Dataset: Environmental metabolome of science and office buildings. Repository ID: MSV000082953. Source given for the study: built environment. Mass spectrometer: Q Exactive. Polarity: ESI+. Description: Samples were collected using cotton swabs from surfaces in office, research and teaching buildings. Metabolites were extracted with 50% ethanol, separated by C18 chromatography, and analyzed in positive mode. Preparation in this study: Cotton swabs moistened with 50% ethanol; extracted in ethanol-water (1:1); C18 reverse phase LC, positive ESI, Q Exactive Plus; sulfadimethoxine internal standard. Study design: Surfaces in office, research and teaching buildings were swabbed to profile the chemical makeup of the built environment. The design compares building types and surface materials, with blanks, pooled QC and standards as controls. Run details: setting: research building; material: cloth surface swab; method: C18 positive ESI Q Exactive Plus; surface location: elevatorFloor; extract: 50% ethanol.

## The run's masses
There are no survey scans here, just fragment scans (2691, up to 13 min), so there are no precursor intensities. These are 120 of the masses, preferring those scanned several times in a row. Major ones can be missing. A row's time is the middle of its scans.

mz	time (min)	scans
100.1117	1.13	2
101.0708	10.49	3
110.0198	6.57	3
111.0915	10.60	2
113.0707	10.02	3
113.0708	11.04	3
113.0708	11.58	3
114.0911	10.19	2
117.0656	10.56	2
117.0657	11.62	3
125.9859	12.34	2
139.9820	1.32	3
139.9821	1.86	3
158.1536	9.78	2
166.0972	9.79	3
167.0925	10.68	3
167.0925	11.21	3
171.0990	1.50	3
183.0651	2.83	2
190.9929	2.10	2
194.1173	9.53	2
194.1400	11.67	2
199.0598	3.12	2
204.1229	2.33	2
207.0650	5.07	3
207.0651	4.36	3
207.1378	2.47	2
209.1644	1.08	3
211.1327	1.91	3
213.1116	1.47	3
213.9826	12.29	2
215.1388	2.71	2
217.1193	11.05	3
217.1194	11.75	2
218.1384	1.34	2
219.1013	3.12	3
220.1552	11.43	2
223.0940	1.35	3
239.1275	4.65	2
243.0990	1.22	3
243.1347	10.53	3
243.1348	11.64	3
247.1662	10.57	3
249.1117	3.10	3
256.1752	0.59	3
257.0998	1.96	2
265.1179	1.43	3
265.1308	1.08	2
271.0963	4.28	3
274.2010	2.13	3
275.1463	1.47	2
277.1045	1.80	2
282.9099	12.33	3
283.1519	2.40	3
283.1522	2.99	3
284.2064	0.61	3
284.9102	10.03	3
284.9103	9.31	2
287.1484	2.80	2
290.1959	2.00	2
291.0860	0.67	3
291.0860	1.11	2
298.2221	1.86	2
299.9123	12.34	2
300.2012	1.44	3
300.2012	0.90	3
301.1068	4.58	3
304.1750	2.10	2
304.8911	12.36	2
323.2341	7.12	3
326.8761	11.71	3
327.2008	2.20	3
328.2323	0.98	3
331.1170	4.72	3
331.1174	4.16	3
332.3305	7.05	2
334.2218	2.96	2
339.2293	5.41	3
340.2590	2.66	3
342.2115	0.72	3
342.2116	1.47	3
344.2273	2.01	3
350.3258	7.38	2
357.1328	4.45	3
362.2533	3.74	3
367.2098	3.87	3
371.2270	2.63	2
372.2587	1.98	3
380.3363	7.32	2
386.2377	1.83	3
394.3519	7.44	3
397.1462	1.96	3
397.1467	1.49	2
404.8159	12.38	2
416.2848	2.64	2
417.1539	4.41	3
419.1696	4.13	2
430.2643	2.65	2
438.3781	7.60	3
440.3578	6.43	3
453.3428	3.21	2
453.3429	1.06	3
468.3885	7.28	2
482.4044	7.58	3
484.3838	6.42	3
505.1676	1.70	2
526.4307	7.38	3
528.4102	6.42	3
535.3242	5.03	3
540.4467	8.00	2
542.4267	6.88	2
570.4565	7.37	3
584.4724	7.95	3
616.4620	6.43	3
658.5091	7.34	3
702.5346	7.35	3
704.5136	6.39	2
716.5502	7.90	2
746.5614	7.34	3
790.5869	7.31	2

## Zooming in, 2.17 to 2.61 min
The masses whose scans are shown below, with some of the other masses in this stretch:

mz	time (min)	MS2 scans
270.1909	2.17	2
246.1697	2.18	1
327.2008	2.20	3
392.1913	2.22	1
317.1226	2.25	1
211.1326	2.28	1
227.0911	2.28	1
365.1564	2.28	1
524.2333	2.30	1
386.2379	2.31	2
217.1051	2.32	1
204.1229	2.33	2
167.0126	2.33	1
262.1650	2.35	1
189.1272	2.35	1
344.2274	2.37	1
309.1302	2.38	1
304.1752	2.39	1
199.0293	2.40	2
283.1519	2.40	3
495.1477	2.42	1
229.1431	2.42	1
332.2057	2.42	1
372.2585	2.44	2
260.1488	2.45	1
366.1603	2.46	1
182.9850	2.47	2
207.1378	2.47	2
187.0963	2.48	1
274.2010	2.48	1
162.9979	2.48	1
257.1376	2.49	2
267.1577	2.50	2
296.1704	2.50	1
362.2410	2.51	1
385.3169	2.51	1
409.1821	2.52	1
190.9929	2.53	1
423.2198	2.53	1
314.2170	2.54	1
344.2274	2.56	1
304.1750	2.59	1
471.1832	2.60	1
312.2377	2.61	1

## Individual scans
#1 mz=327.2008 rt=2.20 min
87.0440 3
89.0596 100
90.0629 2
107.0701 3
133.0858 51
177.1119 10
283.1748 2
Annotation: Best structure, with high confidence: heptaethylene glycol, OCCOCCOCCOCCOCCOCCOCCO (C14H30O8, [M+H]+).
Peaks: 89.0596: C4H9O2+ (*CCOCCO) | 133.0858: C6H13O3+ (*CCOCCOCCO) | 177.1119: C8H17O4+ (*CCOCCOCCOCCO)
Ranked candidates for C14H30O8 [M+H]+: 98% heptaethylene glycol, OCCOCCOCCOCCOCCOCCOCCO | 2% none of these

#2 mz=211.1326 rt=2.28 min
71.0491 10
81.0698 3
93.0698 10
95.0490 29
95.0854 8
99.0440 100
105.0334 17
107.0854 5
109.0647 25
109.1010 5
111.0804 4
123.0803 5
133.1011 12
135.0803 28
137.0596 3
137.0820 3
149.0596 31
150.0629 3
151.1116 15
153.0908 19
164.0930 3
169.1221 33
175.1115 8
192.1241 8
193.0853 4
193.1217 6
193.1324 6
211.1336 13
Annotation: Composition C12H19O3+; not identified further.
Peaks: 71.0491: C4H7O+ | 93.0698: C7H9+ | 95.0490: C6H7O+ | 95.0854: C7H11+ | 99.0440: C5H7O2+ | 105.0334: C7H5O+ | 107.0854: C8H11+ | 109.0647: C7H9O+ | 109.1010: C8H13+ | 123.0803: C8H11O+ | 133.1011: C10H13+ | 135.0803: C9H11O+ | 149.0596: C9H9O2+ | 151.1116: C10H15O+ | 153.0908: C9H13O2+ | 169.1221: C10H17O2+ | 175.1115: C12H15O+ | 193.1217: C12H17O2+ | 211.1336: C12H19O3+ (precursor)

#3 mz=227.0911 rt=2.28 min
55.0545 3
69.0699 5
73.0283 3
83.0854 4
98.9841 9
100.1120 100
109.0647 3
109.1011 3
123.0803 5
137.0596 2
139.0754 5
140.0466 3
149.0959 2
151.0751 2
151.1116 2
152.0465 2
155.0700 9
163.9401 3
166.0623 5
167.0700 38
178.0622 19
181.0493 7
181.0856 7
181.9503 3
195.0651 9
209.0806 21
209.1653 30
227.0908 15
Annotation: Tentative composition C11H15O5+. May be an in-source fragment.

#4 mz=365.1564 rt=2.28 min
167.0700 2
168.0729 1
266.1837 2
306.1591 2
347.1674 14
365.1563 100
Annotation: Comes out with scan 1, and together they fit one molecule, C14H30O8, as [M+H]+ there and [M+K]+ here. From this scan alone: Tentative composition C17H26NaO7+. This scan alone may not settle the call.

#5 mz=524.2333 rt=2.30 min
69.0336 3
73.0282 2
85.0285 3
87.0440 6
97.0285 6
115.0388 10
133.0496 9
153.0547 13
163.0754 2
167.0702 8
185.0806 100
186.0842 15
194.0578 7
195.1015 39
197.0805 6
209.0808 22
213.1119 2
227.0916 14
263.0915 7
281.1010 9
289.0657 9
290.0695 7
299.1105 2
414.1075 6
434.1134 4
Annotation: Ion C22H38NO13+, likely [M+NH4]+ of C22H34O13; structure open.
Peaks: 87.0440: C4H7O2+ | 97.0285: C5H5O2+ | 115.0388: C5H7O3+ | 133.0496: C5H9O4+ | 153.0547: C8H9O3+ | 167.0702: C9H11O3+ | 185.0806: C9H13O4+ | 195.1015: C11H15O3+ | 197.0805: C10H13O4+ | 209.0808: C11H13O4+ | 227.0916: C11H15O5+ | 263.0915: C14H15O5+ | 281.1010: C14H17O6+

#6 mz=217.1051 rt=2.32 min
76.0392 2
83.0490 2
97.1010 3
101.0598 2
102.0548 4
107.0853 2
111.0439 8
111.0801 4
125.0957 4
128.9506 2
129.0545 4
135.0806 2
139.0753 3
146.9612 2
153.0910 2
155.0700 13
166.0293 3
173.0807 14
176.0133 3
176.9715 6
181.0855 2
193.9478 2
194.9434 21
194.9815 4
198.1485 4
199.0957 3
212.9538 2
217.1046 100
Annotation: Tentative composition C9H14N4NaO+. This scan alone may not settle the call.

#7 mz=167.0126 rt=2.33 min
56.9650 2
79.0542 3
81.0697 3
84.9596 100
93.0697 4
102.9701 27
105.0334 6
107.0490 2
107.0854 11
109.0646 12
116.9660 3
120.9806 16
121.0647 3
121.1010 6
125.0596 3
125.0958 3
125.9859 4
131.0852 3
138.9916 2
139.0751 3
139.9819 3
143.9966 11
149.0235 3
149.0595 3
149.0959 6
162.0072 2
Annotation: Likely inorganic or metal-containing ion.

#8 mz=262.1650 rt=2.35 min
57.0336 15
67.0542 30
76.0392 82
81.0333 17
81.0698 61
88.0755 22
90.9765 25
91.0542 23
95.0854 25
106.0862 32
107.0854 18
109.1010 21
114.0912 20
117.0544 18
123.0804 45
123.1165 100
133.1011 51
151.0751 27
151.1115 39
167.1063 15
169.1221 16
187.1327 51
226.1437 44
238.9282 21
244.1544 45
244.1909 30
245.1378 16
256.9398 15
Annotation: Composition C12H24NO5+; not identified further.
Peaks: 57.0336: C3H5O+ | 67.0542: C5H7+ | 76.0392: C2H6NO2+ | 81.0333: C5H5O+ | 81.0698: C6H9+ | 88.0755: C4H10NO+ | 91.0542: C7H7+ | 95.0854: C7H11+ | 106.0862: C4H12NO2+ | 107.0854: C8H11+ | 109.1010: C8H13+ | 114.0912: C6H12NO+ | 117.0544: C5H9O3+ | 123.0804: C8H11O+ | 123.1165: C9H15+ | 133.1011: C10H13+ | 151.0751: C9H11O2+ | 151.1115: C10H15O+ | 167.1063: C10H15O2+ | 169.1221: C10H17O2+ | 187.1327: C10H19O3+ | 226.1437: C12H20NO3+ | 244.1544: C12H22NO4+ | 245.1378: C12H21O5+

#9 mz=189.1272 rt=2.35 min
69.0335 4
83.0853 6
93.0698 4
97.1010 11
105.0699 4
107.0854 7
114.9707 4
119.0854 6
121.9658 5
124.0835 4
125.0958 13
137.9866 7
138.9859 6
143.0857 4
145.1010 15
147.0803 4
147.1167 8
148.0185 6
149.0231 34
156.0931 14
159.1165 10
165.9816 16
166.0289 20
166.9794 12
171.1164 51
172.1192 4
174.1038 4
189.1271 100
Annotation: Composition C13H17O+; not identified further.
Peaks: 69.0335: C4H5O+ | 83.0853: C6H11+ | 93.0698: C7H9+ | 97.1010: C7H13+ | 105.0699: C8H9+ | 107.0854: C8H11+ | 119.0854: C9H11+ | 125.0958: C8H13O+ | 143.0857: C11H11+ | 145.1010: C11H13+ | 147.0803: C10H11O+ | 147.1167: C11H15+ | 156.0931: C12H12+• | 159.1165: C12H15+ | 171.1164: C13H15+ | 189.1271: C13H17O+ (precursor)

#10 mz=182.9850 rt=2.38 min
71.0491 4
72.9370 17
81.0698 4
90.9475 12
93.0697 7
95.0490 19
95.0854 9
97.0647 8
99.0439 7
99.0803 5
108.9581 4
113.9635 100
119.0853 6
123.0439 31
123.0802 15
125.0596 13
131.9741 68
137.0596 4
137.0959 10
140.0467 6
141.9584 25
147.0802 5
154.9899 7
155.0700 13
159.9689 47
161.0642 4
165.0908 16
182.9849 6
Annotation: Likely iron adduct ion: FeC5H7N2O2+.

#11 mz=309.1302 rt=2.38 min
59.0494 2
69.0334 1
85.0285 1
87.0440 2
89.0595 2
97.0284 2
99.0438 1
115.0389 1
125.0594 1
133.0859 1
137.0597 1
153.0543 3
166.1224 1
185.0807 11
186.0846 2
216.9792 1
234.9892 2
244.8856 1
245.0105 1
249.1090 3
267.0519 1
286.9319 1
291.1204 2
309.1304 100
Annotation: Tentative composition C14H22NaO6+.
Peaks: 59.0494: C3H7O+ | 69.0334: C4H5O+ | 85.0285: C4H5O2+ | 87.0440: C4H7O2+ | 89.0595: C4H9O2+ | 97.0284: C5H5O2+ | 99.0438: C5H7O2+ | 115.0389: C5H7O3+ | 125.0594: C7H9O2+ | 133.0859: C6H13O3+ | 137.0597: C8H9O2+ | 153.0543: C8H9O3+ | 185.0807: C9H13O4+ | 249.1090: C12H18NaO4+ | 291.1204: C14H20NaO5+ | 309.1304: C14H22NaO6+ (precursor)

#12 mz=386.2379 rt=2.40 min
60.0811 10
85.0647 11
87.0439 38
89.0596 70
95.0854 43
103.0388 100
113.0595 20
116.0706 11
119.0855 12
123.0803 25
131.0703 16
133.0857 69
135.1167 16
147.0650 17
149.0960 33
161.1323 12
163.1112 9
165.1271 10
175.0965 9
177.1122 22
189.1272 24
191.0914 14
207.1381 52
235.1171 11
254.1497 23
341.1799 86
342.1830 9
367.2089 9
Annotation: Ion C16H36NO9+, likely [M+NH4]+ of C16H32O9; structure open.
Peaks: 85.0647: C5H9O+ | 87.0439: C4H7O2+ | 89.0596: C4H9O2+ | 95.0854: C7H11+ | 103.0388: C4H7O3+ | 113.0595: C6H9O2+ | 119.0855: C9H11+ | 123.0803: C8H11O+ | 131.0703: C6H11O3+ | 133.0857: C6H13O3+ | 135.1167: C10H15+ | 147.0650: C6H11O4+ | 149.0960: C10H13O+ | 161.1323: C12H17+ | 163.1112: C11H15O+ | 165.1271: C11H17O+ | 175.0965: C8H15O4+ | 177.1122: C8H17O4+ | 189.1272: C13H17O+ | 191.0914: C8H15O5+ | 207.1381: C13H19O2+ | 341.1799: C14H29O9+
Ranked candidates for C16H32O9 [M+NH4]+: 15% CCOC(=O)COCCOCCOCCOCCOCCOCCO | 85% none of these

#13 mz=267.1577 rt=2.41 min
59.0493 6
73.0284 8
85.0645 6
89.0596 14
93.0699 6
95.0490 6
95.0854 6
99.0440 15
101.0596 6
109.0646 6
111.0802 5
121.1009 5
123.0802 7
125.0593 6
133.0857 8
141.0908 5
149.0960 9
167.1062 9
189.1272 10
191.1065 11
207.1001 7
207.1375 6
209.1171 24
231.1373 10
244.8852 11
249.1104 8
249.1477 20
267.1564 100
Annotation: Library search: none. Formula: undetermined. Precursor loses H2O to 249.1477, 2 H2O to 231.1373, C2H4O2 to 207.1375, C6H10O4 to 121.1009. Low-mass fragments fit 149.0960 C10H13O+, 141.0908 C8H13O2+, 133.0857 C6H13O3+, 125.0593 C7H9O2+, 123.0802 C8H11O+, 121.1009 C9H13+, 111.0802 C7H11O+, 109.0646 C7H9O+, 101.0596 C5H9O2+, 99.0440 C5H7O2+, 95.0854 C7H11+, 95.0490 C6H7O+, 93.0699 C7H9+, 89.0596 C4H9O2+, 85.0645 C5H9O+, 73.0284 C3H5O2+, 59.0493 C3H7O+. Possible markers: 133.0857 (polyethylene glycol unit), 89.0596 (polyethylene glycol unit).

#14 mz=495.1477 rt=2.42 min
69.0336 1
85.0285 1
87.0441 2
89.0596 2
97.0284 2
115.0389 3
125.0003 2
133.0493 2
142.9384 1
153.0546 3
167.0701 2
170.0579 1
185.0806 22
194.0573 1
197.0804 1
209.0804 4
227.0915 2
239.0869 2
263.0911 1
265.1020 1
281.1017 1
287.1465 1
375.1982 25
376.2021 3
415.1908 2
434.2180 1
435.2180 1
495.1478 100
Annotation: Tentative composition C23H27O12+. This ion alone may not settle the call.
Peaks: 69.0336: C4H5O+ | 87.0441: C4H7O2+ | 89.0596: C4H9O2+ | 97.0284: C5H5O2+ | 115.0389: C5H7O3+ | 133.0493: C5H9O4+ | 153.0546: C8H9O3+ | 167.0701: C9H11O3+ | 185.0806: C9H13O4+ | 197.0804: C10H13O4+ | 209.0804: C11H13O4+ | 227.0915: C11H15O5+ | 263.0911: C14H15O5+ | 281.1017: C14H17O6+ | 495.1478: C23H27O12+ (precursor)

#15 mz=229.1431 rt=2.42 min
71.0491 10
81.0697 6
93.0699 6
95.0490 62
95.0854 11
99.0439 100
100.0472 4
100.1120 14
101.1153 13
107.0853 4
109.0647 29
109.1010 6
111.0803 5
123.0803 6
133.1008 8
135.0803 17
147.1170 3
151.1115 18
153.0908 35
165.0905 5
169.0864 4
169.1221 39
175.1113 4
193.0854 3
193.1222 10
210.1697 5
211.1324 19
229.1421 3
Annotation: Ion C12H21O4+, likely [M+H]+ of C12H20O4; structure open.
Peaks: 71.0491: C4H7O+ | 81.0697: C6H9+ | 93.0699: C7H9+ | 95.0490: C6H7O+ | 95.0854: C7H11+ | 99.0439: C5H7O2+ | 107.0853: C8H11+ | 109.0647: C7H9O+ | 109.1010: C8H13+ | 111.0803: C7H11O+ | 123.0803: C8H11O+ | 133.1008: C10H13+ | 135.0803: C9H11O+ | 151.1115: C10H15O+ | 153.0908: C9H13O2+ | 165.0905: C10H13O2+ | 169.0864: C9H13O3+ | 169.1221: C10H17O2+ | 175.1113: C12H15O+ | 193.1222: C12H17O2+ | 211.1324: C12H19O3+ | 229.1421: C12H21O4+ (precursor)

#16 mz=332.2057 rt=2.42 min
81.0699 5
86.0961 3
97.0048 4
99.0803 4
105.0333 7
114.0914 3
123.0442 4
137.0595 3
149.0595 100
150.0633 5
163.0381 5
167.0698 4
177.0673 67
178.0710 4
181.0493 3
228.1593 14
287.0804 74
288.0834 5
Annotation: Tentative composition C16H30NO6+. This scan alone may not settle the call. Some main peaks are unassigned, so the spectrum may be mixed.

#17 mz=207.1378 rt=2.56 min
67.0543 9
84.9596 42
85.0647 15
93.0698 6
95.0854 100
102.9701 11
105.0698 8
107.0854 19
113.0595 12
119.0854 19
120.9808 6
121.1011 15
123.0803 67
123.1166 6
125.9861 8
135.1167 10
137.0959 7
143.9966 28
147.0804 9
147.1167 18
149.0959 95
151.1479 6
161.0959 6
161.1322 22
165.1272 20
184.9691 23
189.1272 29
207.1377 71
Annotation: Composition C13H19O2+; not identified further.
Peaks: 67.0543: C5H7+ | 85.0647: C5H9O+ | 93.0698: C7H9+ | 95.0854: C7H11+ | 105.0698: C8H9+ | 107.0854: C8H11+ | 113.0595: C6H9O2+ | 119.0854: C9H11+ | 121.1011: C9H13+ | 123.0803: C8H11O+ | 123.1166: C9H15+ | 135.1167: C10H15+ | 137.0959: C9H13O+ | 147.0804: C10H11O+ | 147.1167: C11H15+ | 149.0959: C10H13O+ | 151.1479: C11H19+ | 161.0959: C11H13O+ | 161.1322: C12H17+ | 165.1272: C11H17O+ | 189.1272: C13H17O+ | 207.1377: C13H19O2+ (precursor)

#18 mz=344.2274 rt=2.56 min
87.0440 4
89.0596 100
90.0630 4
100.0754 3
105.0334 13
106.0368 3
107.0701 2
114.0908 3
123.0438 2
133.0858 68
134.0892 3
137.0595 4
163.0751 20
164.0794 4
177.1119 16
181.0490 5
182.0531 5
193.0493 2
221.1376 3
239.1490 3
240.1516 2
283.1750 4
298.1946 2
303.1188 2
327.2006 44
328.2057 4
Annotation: Best structure, with high confidence: heptaethylene glycol, OCCOCCOCCOCCOCCOCCOCCO (C14H30O8, [M+NH4]+).
Peaks: 87.0440: C4H7O2+ | 89.0596: C4H9O2+ (*CCOCCO) | 105.0334: C7H5O+ | 133.0858: C6H13O3+ (*CCOCCOCCO) | 137.0595: C8H9O2+ | 163.0751: C10H11O2+ | 177.1119: C8H17O4+ (*CCOCCOCCOCCO) | 327.2006: C14H31O8+
Ranked candidates for C14H30O8 [M+NH4]+: 93% heptaethylene glycol, OCCOCCOCCOCCOCCOCCOCCO | 7% none of these

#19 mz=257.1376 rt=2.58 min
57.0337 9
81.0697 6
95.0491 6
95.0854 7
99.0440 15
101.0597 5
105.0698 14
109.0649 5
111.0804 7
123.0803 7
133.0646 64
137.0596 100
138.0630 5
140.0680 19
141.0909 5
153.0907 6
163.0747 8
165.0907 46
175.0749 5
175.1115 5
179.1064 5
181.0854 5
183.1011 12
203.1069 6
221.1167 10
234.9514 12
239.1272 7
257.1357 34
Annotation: Tentative composition C13H21O5+.
Peaks: 57.0337: C3H5O+ | 81.0697: C6H9+ | 95.0491: C6H7O+ | 95.0854: C7H11+ | 99.0440: C5H7O2+ | 101.0597: C5H9O2+ | 105.0698: C8H9+ | 109.0649: C7H9O+ | 111.0804: C7H11O+ | 123.0803: C8H11O+ | 133.0646: C9H9O+ | 137.0596: C8H9O2+ | 141.0909: C8H13O2+ | 153.0907: C9H13O2+ | 163.0747: C10H11O2+ | 165.0907: C10H13O2+ | 175.0749: C11H11O2+ | 175.1115: C12H15O+ | 179.1064: C11H15O2+ | 181.0854: C10H13O3+ | 183.1011: C10H15O3+ | 203.1069: C13H15O2+ | 221.1167: C13H17O3+ | 239.1272: C13H19O4+ | 257.1357: C13H21O5+ (precursor)
Ranked candidates for C13H20O5 [M+H]+: 42% 2-[4-(3-Hydroxypropyl)-2-methoxyphenoxy]-1,3-propanediol, COc1cc(CCCO)ccc1OC(CO)CO | 58% none of these

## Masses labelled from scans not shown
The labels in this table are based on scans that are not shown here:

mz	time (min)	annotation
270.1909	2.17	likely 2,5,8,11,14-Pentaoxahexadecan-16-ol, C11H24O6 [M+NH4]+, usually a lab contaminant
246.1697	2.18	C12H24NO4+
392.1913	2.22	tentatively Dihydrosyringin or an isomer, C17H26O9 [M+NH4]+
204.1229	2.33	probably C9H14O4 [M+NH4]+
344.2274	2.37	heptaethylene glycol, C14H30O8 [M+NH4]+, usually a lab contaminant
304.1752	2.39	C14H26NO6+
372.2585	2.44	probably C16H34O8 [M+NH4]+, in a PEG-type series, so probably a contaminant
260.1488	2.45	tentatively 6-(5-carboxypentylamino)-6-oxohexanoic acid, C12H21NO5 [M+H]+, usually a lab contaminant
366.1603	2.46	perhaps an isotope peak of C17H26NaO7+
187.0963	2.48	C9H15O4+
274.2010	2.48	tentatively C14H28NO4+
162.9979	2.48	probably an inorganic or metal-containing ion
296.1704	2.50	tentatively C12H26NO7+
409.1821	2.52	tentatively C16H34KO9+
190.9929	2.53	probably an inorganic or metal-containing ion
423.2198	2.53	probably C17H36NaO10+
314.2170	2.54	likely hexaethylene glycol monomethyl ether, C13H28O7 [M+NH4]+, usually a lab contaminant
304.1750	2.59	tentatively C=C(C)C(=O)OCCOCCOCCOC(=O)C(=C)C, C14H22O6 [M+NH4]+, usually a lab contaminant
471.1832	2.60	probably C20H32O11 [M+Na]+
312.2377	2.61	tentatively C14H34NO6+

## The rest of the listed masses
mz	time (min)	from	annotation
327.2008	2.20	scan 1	heptaethylene glycol, C14H30O8 [M+H]+, usually a lab contaminant
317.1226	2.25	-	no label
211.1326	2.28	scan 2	C12H19O3+
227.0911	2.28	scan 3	tentatively C11H15O5+
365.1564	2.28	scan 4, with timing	tentatively C17H26NaO7+, though it may just be [M+K]+ of the molecule that gives 327.2008 (heptaethylene glycol), usually a lab contaminant
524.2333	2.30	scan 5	probably C22H34O13 [M+NH4]+
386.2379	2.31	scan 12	probably C16H32O9 [M+NH4]+
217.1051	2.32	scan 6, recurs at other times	tentatively C9H14N4NaO+ (perhaps background, or a peak's tail)
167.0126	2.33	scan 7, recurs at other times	probably an inorganic or metal-containing ion (perhaps background, or a peak's tail)
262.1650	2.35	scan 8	C12H24NO5+
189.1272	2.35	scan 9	C13H17O+
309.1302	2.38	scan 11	tentatively C14H22NaO6+
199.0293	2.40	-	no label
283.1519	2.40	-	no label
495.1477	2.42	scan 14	tentatively C23H27O12+
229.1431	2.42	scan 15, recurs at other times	probably C12H20O4 [M+H]+ (perhaps background, or a peak's tail)
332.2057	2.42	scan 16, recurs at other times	tentatively C16H30NO6+ (the spectrum may be mixed) (perhaps background, or a peak's tail)
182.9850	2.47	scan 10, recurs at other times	probably an iron adduct ion (perhaps background, or a peak's tail)
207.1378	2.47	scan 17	C13H19O2+
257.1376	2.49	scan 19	tentatively C13H21O5+
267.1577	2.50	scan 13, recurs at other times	no label (perhaps background, or a peak's tail)
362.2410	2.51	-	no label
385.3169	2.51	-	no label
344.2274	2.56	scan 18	heptaethylene glycol, C14H30O8 [M+NH4]+, usually a lab contaminant